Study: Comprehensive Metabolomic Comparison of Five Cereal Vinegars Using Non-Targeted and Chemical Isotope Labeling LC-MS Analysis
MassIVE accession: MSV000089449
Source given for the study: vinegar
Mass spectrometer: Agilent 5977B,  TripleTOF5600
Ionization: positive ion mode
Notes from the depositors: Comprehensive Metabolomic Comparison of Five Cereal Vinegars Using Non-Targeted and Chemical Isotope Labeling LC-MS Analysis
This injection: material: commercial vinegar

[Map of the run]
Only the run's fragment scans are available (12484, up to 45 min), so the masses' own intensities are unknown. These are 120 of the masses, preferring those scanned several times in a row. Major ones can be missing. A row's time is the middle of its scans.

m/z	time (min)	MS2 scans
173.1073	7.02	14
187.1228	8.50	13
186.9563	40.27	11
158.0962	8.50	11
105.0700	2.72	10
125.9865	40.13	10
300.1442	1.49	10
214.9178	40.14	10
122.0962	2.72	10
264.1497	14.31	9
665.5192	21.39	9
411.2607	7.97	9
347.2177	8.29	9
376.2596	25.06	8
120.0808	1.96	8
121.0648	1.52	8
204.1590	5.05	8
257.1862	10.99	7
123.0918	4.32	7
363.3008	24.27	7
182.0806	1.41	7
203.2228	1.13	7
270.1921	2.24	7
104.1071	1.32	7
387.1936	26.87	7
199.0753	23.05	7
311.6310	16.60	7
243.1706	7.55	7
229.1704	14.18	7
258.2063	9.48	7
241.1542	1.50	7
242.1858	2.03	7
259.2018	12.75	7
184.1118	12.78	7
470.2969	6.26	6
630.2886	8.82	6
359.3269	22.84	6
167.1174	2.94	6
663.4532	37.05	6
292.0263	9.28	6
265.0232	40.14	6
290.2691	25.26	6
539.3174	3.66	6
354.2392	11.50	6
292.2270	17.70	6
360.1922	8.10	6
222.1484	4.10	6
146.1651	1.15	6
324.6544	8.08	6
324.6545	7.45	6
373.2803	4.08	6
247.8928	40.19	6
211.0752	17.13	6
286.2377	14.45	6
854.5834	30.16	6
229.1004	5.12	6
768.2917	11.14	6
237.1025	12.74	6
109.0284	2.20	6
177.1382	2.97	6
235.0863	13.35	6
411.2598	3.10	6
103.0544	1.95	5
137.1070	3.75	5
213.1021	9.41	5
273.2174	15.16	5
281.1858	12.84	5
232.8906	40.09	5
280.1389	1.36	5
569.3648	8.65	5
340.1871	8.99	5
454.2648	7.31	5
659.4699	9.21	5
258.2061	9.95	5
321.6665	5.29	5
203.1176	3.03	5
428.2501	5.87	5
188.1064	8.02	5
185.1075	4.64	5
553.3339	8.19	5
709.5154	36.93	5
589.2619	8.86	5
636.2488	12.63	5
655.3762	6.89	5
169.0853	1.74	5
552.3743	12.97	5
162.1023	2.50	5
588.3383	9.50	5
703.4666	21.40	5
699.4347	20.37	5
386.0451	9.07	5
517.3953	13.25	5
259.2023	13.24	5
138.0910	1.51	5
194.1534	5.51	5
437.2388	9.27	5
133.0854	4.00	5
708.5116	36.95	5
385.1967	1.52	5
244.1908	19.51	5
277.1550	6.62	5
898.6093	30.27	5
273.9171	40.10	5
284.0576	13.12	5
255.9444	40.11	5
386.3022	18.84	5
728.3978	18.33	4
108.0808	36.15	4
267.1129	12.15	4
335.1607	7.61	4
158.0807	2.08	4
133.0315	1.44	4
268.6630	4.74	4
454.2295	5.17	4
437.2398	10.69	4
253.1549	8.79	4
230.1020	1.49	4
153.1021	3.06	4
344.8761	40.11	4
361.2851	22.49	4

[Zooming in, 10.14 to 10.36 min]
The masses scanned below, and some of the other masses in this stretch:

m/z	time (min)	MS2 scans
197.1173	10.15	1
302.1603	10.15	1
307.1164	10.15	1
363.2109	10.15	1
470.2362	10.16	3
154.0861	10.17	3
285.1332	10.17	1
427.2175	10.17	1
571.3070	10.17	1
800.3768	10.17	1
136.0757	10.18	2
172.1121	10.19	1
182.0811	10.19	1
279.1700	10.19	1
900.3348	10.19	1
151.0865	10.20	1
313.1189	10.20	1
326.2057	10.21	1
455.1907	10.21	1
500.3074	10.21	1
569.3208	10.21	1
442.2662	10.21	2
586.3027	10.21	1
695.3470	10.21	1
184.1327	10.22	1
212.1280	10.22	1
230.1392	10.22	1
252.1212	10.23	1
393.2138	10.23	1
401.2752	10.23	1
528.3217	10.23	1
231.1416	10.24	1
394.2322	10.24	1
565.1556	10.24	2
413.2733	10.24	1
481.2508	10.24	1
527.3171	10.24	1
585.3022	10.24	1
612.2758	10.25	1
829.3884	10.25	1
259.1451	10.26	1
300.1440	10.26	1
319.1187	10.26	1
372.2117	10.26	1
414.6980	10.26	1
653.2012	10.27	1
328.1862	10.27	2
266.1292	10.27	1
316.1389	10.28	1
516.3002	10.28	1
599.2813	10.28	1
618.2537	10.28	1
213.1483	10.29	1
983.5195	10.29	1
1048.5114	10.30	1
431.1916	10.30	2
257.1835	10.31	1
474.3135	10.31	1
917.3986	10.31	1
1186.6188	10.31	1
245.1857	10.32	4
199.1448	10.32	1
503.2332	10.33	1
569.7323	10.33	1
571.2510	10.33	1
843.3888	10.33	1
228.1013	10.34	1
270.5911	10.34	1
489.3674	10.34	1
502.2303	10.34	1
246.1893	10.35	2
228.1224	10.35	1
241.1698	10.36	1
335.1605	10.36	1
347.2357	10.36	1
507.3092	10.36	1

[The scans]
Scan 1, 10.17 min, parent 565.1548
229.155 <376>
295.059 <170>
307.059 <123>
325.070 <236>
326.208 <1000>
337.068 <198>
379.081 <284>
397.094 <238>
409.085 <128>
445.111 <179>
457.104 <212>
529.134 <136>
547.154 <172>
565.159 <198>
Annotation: Ion formula C26H29O14+; adduct and structure open. A better scan would help confirm this. Much of the strong signal is not assigned to this ion.

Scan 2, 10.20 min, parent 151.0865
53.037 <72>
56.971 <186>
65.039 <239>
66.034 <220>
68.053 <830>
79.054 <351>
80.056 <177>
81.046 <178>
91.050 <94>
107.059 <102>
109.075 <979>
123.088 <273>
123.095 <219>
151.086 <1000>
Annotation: Ion formula probably C8H11N2O+. This spectrum alone may not be enough to confirm it.

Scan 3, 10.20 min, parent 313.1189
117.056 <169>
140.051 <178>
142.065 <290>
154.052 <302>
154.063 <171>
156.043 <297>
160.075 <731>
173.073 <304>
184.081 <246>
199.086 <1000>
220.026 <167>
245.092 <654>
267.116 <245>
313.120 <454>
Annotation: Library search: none. No formula scored well. Fragments with one fitting formula: 142.065 C10H8N+.

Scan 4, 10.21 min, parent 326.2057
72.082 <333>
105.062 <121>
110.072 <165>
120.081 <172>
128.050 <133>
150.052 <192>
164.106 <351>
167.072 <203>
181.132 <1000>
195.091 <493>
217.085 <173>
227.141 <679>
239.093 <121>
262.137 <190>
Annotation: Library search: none. No formula scored well. Fragments with one fitting formula: 120.081 C8H10N+, 72.082 C4H10N+. Commonly read as 120.081 (phenylalanine immonium), though other structures fit.

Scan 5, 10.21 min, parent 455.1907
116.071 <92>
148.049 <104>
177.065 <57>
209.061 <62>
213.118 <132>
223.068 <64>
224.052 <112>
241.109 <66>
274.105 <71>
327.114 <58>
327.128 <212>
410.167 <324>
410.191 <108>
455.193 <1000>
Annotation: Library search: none. No formula scored well. Fragments with one fitting formula: 116.071 C5H10NO2+.

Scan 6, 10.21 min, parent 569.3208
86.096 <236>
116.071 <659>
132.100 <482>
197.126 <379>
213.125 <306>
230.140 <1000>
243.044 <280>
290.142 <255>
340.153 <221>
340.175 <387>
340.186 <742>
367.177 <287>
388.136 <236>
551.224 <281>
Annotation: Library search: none. No formula scored well. Fragments with one fitting formula: 116.071 C5H10NO2+, 86.096 C5H12N+. Commonly read as 86.096 (leucine or isoleucine immonium), though other structures fit.

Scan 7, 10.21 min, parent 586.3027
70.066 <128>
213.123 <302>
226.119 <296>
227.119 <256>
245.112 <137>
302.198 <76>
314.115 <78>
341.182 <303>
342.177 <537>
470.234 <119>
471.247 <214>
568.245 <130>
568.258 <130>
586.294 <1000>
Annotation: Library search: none. No formula scored well. Fragments with one fitting formula: 70.066 C4H8N+. Commonly read as 70.066 (proline immonium), though other structures fit.

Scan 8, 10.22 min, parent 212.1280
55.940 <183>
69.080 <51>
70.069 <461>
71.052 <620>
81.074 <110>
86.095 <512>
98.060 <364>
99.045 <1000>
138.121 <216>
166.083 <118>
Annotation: C11H18NO3+; most likely C11H17NO3 as [M+H]+. No structure assigned.

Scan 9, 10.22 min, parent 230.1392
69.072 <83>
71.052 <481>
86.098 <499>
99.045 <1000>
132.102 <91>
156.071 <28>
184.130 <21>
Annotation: Ion formula probably C11H20NO4+. This ion alone may not settle the call.
Peak formulas, by exact mass: m/z 132.102 C6H14NO2+ (loss of C5H6O2); m/z 99.045 C5H7O2+

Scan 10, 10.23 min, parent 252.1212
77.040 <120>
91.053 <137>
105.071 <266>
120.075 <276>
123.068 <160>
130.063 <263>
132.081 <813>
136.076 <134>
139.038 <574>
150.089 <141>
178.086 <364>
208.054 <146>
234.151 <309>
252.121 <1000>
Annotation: C11H19NNaO4+; most likely C11H19NO4 as [M+Na]+. No structure assigned. Likely class: Carboxylic acids and derivatives. This ion alone may not settle the call.
Peak formulas, by exact mass: m/z 252.121 precursor; m/z 178.086 C10H12NO2+; m/z 150.089 C7H13NNaO+; m/z 139.038 C5H8NaO3+; m/z 136.076 C8H10NO+; m/z 132.081 C9H10N+; m/z 130.063 C7H9NNa+; m/z 123.068 C7H9NO+•; m/z 91.053 C7H7+

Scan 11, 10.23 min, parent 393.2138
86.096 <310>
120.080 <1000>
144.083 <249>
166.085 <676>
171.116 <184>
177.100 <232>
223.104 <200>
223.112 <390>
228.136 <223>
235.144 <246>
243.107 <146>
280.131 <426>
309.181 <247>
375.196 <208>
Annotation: Ion formula probably C19H29N4O5+.
Peak formulas, by exact mass: m/z 309.181 C16H25N2O4+ (loss of C3H4N2O); m/z 243.107 C9H15N4O4+; m/z 235.144 C13H19N2O2+; m/z 223.112 C16H15O+; m/z 223.104 C6H15N4O5+; m/z 171.116 C13H15+; m/z 120.080 C8H10N+; m/z 86.096 C5H12N+

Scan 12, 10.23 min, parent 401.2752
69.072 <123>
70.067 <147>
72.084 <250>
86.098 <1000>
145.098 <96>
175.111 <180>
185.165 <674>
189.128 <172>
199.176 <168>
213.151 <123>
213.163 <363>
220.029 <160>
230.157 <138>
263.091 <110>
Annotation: Ion formula probably C19H37N4O5+.

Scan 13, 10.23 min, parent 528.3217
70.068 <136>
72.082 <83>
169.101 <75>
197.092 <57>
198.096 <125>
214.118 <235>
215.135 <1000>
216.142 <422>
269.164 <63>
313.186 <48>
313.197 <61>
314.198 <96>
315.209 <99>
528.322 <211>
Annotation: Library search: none. No formula scored well. Fragments with one fitting formula: 169.101 C13H13+, 72.082 C4H10N+.

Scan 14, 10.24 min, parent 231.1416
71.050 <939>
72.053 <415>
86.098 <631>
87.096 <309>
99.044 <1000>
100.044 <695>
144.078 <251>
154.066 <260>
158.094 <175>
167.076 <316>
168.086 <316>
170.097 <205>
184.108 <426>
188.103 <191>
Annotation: Ion formula C11H20NO4+; adduct and structure open. The selected precursor is its M+1 isotope peak.

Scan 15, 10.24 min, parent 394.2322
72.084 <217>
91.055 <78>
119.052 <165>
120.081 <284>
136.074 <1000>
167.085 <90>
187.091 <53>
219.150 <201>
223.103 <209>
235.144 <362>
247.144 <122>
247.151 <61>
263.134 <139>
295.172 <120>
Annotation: C20H32N3O5+; most likely C20H31N3O5 as [M+H]+. No structure assigned.
Peak formulas, by exact mass: m/z 247.144 C14H19N2O2+; m/z 235.144 C13H19N2O2+; m/z 219.150 C13H19N2O+; m/z 167.085 C13H11+; m/z 120.081 C8H10N+; m/z 91.055 C7H7+
Possible structures for C20H31N3O5 [M+H]+ (probability): Tyr-Val-Ile, CCC(C)C(NC(=O)C(NC(=O)C(N)Cc1ccc(O)cc1)C(C)C)C(=O)O (13%); Tyr-Val-Leu, CC(C)CC(NC(=O)C(NC(=O)C(N)Cc1ccc(O)cc1)C(C)C)C(=O)O (13%); Tyr-Leu-Val, CC(C)CC(NC(=O)C(N)Cc1ccc(O)cc1)C(=O)NC(C(=O)O)C(C)C (6%); Tyr-Ile-Val, CCC(C)C(NC(=O)C(N)Cc1ccc(O)cc1)C(=O)NC(C(=O)O)C(C)C (5%); Val-Tyr-Ile, CCC(C)C(NC(=O)C(Cc1ccc(O)cc1)NC(=O)C(N)C(C)C)C(=O)O (4%); not listed (59%)

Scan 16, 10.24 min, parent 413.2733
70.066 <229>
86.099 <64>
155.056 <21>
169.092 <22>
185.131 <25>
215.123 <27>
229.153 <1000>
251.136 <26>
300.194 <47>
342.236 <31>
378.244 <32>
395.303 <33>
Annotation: C20H37N4O5+; most likely C20H36N4O5 as [M+H]+. No structure assigned. Likely class: Polypeptides.
Peak formulas, by exact mass: m/z 229.153 C11H21N2O3+; m/z 70.066 C4H8N+

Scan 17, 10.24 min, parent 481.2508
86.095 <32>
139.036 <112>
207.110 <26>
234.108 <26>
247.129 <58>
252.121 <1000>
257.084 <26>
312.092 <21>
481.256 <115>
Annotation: Comes out with scan 10, and together they fit one molecule, C11H19NO4, as [M+Na]+ there and [2M+Na]+ here. That would make the ion C22H38N2NaO8+.
Peak formulas, by exact mass: m/z 481.256 precursor; m/z 252.121 C11H19NNaO4+; m/z 139.036 C5H8NaO3+

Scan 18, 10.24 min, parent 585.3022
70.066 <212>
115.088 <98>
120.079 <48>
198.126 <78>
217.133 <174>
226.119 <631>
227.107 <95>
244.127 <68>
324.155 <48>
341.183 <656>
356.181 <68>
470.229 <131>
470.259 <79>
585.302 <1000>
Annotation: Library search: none. No formula scored well. Fragments with one fitting formula: 70.066 C4H8N+. Commonly read as 70.066 (proline immonium), though other structures fit.

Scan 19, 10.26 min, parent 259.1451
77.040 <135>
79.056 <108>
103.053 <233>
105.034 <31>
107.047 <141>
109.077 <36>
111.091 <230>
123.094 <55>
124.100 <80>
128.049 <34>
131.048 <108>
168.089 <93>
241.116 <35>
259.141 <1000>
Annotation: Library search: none. No formula scored well. Fragments with one fitting formula: 128.049 C9H6N+.

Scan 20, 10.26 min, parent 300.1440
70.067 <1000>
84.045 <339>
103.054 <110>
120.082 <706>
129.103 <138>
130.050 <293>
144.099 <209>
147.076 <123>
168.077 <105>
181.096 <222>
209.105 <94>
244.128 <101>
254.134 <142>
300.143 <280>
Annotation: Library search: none. No formula scored well. Mass differences fit C6H12O6 to 120.082. Fragments with one fitting formula: 147.076 C5H11N2O3+, 130.050 C5H8NO3+, 129.103 C6H13N2O+, 120.082 C8H10N+, 84.045 C4H6NO+. Commonly read as 120.082 (phenylalanine immonium), 84.045 (glutamate or glutamine fragment), though other structures fit.

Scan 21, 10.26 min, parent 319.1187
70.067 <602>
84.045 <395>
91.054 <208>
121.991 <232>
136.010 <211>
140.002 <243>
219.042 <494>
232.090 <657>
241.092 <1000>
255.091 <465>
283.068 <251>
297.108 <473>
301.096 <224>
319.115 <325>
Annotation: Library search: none. No formula scored well. Fragments with one fitting formula: 91.054 C7H7+, 84.045 C4H6NO+. Commonly read as 91.054 (benzyl or tropylium), 84.045 (glutamate or glutamine fragment), though other structures fit.

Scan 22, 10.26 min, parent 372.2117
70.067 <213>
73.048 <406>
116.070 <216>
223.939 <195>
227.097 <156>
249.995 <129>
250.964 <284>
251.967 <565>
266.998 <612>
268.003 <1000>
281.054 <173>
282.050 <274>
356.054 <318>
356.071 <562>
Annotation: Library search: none. No formula scored well. Fragments with one fitting formula: 116.070 C5H10NO2+.

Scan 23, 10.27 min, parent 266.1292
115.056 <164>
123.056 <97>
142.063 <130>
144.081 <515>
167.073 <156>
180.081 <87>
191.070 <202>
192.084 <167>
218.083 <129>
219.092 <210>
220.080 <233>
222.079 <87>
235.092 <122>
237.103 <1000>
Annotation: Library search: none. Formula candidates: C16H16N3O+, score 0.67. The first would be C16H15N3O as [M+H]+. Assuming C16H16N3O+: peaks explained: 237.103 C15H13N2O+, 219.092 C15H11N2+, 180.081 C13H10N+, 144.081 C10H10N+, 123.056 C6H7N2O+.

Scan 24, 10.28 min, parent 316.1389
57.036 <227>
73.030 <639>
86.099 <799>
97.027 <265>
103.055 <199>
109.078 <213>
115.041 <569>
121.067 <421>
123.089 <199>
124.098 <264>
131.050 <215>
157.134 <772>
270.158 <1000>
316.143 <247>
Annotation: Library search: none. No formula scored well. Fragments with one fitting formula: 103.055 C8H7+.

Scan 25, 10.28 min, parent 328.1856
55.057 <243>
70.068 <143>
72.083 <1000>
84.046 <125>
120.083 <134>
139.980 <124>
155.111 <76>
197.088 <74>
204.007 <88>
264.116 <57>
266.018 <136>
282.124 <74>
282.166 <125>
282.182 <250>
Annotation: Ion formula C15H26N3O5+; adduct and structure open. A better scan would help confirm this. Much of the strong signal is not assigned to this ion.

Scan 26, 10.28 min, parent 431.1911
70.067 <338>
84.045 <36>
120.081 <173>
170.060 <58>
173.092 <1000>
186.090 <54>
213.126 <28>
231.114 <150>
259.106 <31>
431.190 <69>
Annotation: C21H27N4O6+; most likely C21H26N4O6 as [M+H]+. No structure assigned.
Peak formulas, by exact mass: m/z 431.190 precursor; m/z 231.114 C13H15N2O2+; m/z 186.090 C12H12NO+; m/z 173.092 C7H13N2O3+; m/z 170.060 C11H8NO+; m/z 120.081 C8H10N+

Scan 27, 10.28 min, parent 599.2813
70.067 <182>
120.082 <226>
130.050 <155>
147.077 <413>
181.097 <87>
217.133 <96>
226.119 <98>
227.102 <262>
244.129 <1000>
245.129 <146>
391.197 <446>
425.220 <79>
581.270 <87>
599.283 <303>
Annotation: C29H39N6O8+; most likely C29H38N6O8 as [M+H]+. No structure assigned.
Peak formulas, by exact mass: m/z 599.283 precursor; m/z 581.270 C29H37N6O7+ (loss of H2O); m/z 391.197 C19H27N4O5+; m/z 245.129 C14H17N2O2+; m/z 244.129 C10H18N3O4+; m/z 226.119 C10H16N3O3+; m/z 217.133 C13H17N2O+; m/z 181.097 C9H13N2O2+; m/z 147.077 C5H11N2O3+; m/z 130.050 C5H8NO3+; m/z 120.082 C8H10N+
Possible structures for C29H38N6O8 [M+H]+ (probability): NC(=O)CCC(NC(=O)C1CCCN1C(=O)C(Cc1ccccc1)NC(=O)C1CCCN1C(=O)C1CCC(=O)N1)C(=O)O (in silico) (11%); not listed (89%)

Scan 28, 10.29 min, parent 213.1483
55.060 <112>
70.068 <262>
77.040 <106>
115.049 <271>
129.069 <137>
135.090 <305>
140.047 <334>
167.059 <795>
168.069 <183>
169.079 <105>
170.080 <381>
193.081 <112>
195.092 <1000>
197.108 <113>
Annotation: Ion formula probably C12H21O3+. This spectrum alone may not be enough to confirm it. Much of the strong signal is not assigned to this ion.

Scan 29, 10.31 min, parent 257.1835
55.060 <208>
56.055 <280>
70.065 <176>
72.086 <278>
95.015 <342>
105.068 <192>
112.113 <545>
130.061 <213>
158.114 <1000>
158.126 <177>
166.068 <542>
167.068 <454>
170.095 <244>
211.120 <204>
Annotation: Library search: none. No formula scored well. Fragments with one fitting formula: 70.065 C4H8N+. Commonly read as 70.065 (proline immonium), though other structures fit.

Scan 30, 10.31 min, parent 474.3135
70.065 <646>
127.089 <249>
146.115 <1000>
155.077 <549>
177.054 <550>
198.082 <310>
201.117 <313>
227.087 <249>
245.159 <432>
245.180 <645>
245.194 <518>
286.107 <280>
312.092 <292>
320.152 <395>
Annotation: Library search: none. No formula scored well. Fragments with one fitting formula: 70.065 C4H8N+. Commonly read as 70.065 (proline immonium), though other structures fit.

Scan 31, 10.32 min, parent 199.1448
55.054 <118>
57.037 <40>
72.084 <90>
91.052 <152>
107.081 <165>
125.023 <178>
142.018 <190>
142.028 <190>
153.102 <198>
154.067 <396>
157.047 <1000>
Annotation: Ion formula C10H19N2O2+; adduct and structure open. May be an in-source fragment. Much of the strong signal is not assigned to this ion.

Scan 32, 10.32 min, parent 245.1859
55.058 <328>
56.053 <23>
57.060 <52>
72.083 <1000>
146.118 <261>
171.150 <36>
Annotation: Ion formula C12H25N2O3+; adduct and structure open. A better scan would help confirm this. Much of the strong signal is not assigned to this ion.

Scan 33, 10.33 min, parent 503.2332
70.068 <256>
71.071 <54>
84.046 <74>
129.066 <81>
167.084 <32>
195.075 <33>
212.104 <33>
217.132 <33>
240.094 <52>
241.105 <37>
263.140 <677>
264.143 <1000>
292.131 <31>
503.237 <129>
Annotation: C24H32N5O7+; most likely C24H31N5O7 as [M+H]+. No structure assigned. Likely class: Polypeptides. The selected precursor is its M+1 isotope peak.

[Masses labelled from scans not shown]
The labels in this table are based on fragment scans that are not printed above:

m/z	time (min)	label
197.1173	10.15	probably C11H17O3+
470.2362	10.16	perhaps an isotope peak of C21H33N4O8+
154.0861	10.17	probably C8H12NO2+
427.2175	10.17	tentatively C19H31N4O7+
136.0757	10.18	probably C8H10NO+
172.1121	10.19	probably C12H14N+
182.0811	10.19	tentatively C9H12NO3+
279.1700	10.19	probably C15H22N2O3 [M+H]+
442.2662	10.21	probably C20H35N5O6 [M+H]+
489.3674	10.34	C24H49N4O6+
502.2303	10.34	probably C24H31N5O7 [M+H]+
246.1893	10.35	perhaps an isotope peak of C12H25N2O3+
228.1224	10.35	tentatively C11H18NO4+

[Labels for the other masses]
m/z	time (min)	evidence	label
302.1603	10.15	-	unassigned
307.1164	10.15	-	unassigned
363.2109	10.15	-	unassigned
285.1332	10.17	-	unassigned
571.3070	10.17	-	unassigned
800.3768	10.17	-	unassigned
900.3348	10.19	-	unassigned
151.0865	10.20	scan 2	tentatively C8H11N2O+
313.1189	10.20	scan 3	unassigned
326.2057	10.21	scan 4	unassigned
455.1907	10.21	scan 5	unassigned
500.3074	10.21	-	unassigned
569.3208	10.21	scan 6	unassigned
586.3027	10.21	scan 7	unassigned
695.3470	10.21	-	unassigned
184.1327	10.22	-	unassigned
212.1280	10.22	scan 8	probably C11H17NO3 [M+H]+
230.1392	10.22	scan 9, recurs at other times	tentatively C11H20NO4+ (perhaps background, or a peak's tail)
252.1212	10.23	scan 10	probably C11H19NO4 [M+Na]+
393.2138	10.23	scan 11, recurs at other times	tentatively C19H29N4O5+ (perhaps background, or a peak's tail)
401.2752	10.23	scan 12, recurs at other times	tentatively C19H37N4O5+ (perhaps background, or a peak's tail)
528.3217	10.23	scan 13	unassigned
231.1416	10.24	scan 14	perhaps an isotope peak of C11H20NO4+
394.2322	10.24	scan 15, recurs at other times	probably C20H31N3O5 [M+H]+ (perhaps background, or a peak's tail)
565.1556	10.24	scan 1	probably C26H29O14+ (the spectrum may be mixed)
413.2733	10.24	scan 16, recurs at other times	probably C20H36N4O5 [M+H]+ (perhaps background, or a peak's tail)
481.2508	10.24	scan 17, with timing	probably [2M+Na]+ of the molecule that gives 252.1212 (C11H19NO4)
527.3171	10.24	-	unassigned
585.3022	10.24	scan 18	unassigned
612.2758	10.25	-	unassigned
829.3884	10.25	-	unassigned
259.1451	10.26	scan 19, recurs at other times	unassigned (perhaps background, or a peak's tail)
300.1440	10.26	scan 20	unassigned
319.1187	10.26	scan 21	unassigned
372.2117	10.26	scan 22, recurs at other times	unassigned (perhaps background, or a peak's tail)
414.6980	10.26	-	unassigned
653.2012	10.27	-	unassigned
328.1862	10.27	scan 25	probably C15H26N3O5+ (the spectrum may be mixed)
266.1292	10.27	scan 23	unassigned
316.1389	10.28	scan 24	unassigned
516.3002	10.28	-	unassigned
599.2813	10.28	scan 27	probably C29H38N6O8 [M+H]+
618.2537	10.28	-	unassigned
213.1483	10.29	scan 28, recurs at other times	tentatively C12H21O3+ (the spectrum may be mixed) (perhaps background, or a peak's tail)
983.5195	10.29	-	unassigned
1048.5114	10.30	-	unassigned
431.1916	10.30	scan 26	probably C21H26N4O6 [M+H]+
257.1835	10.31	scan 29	unassigned
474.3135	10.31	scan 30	unassigned
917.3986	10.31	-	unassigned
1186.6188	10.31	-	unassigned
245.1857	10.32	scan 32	probably C12H25N2O3+ (the spectrum may be mixed)
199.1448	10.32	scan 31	probably C10H19N2O2+ (the spectrum may be mixed)
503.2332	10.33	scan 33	perhaps an isotope peak of C24H32N5O7+
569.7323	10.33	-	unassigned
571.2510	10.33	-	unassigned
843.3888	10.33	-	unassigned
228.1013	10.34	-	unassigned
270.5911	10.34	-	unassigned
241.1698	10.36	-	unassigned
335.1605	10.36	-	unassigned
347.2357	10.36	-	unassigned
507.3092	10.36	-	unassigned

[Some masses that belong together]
- At 10.23 min, 2 masses probably come from one molecule, C11H19NO4: 252.1212 [M+Na]+ and 481.2508 [2M+Na]+.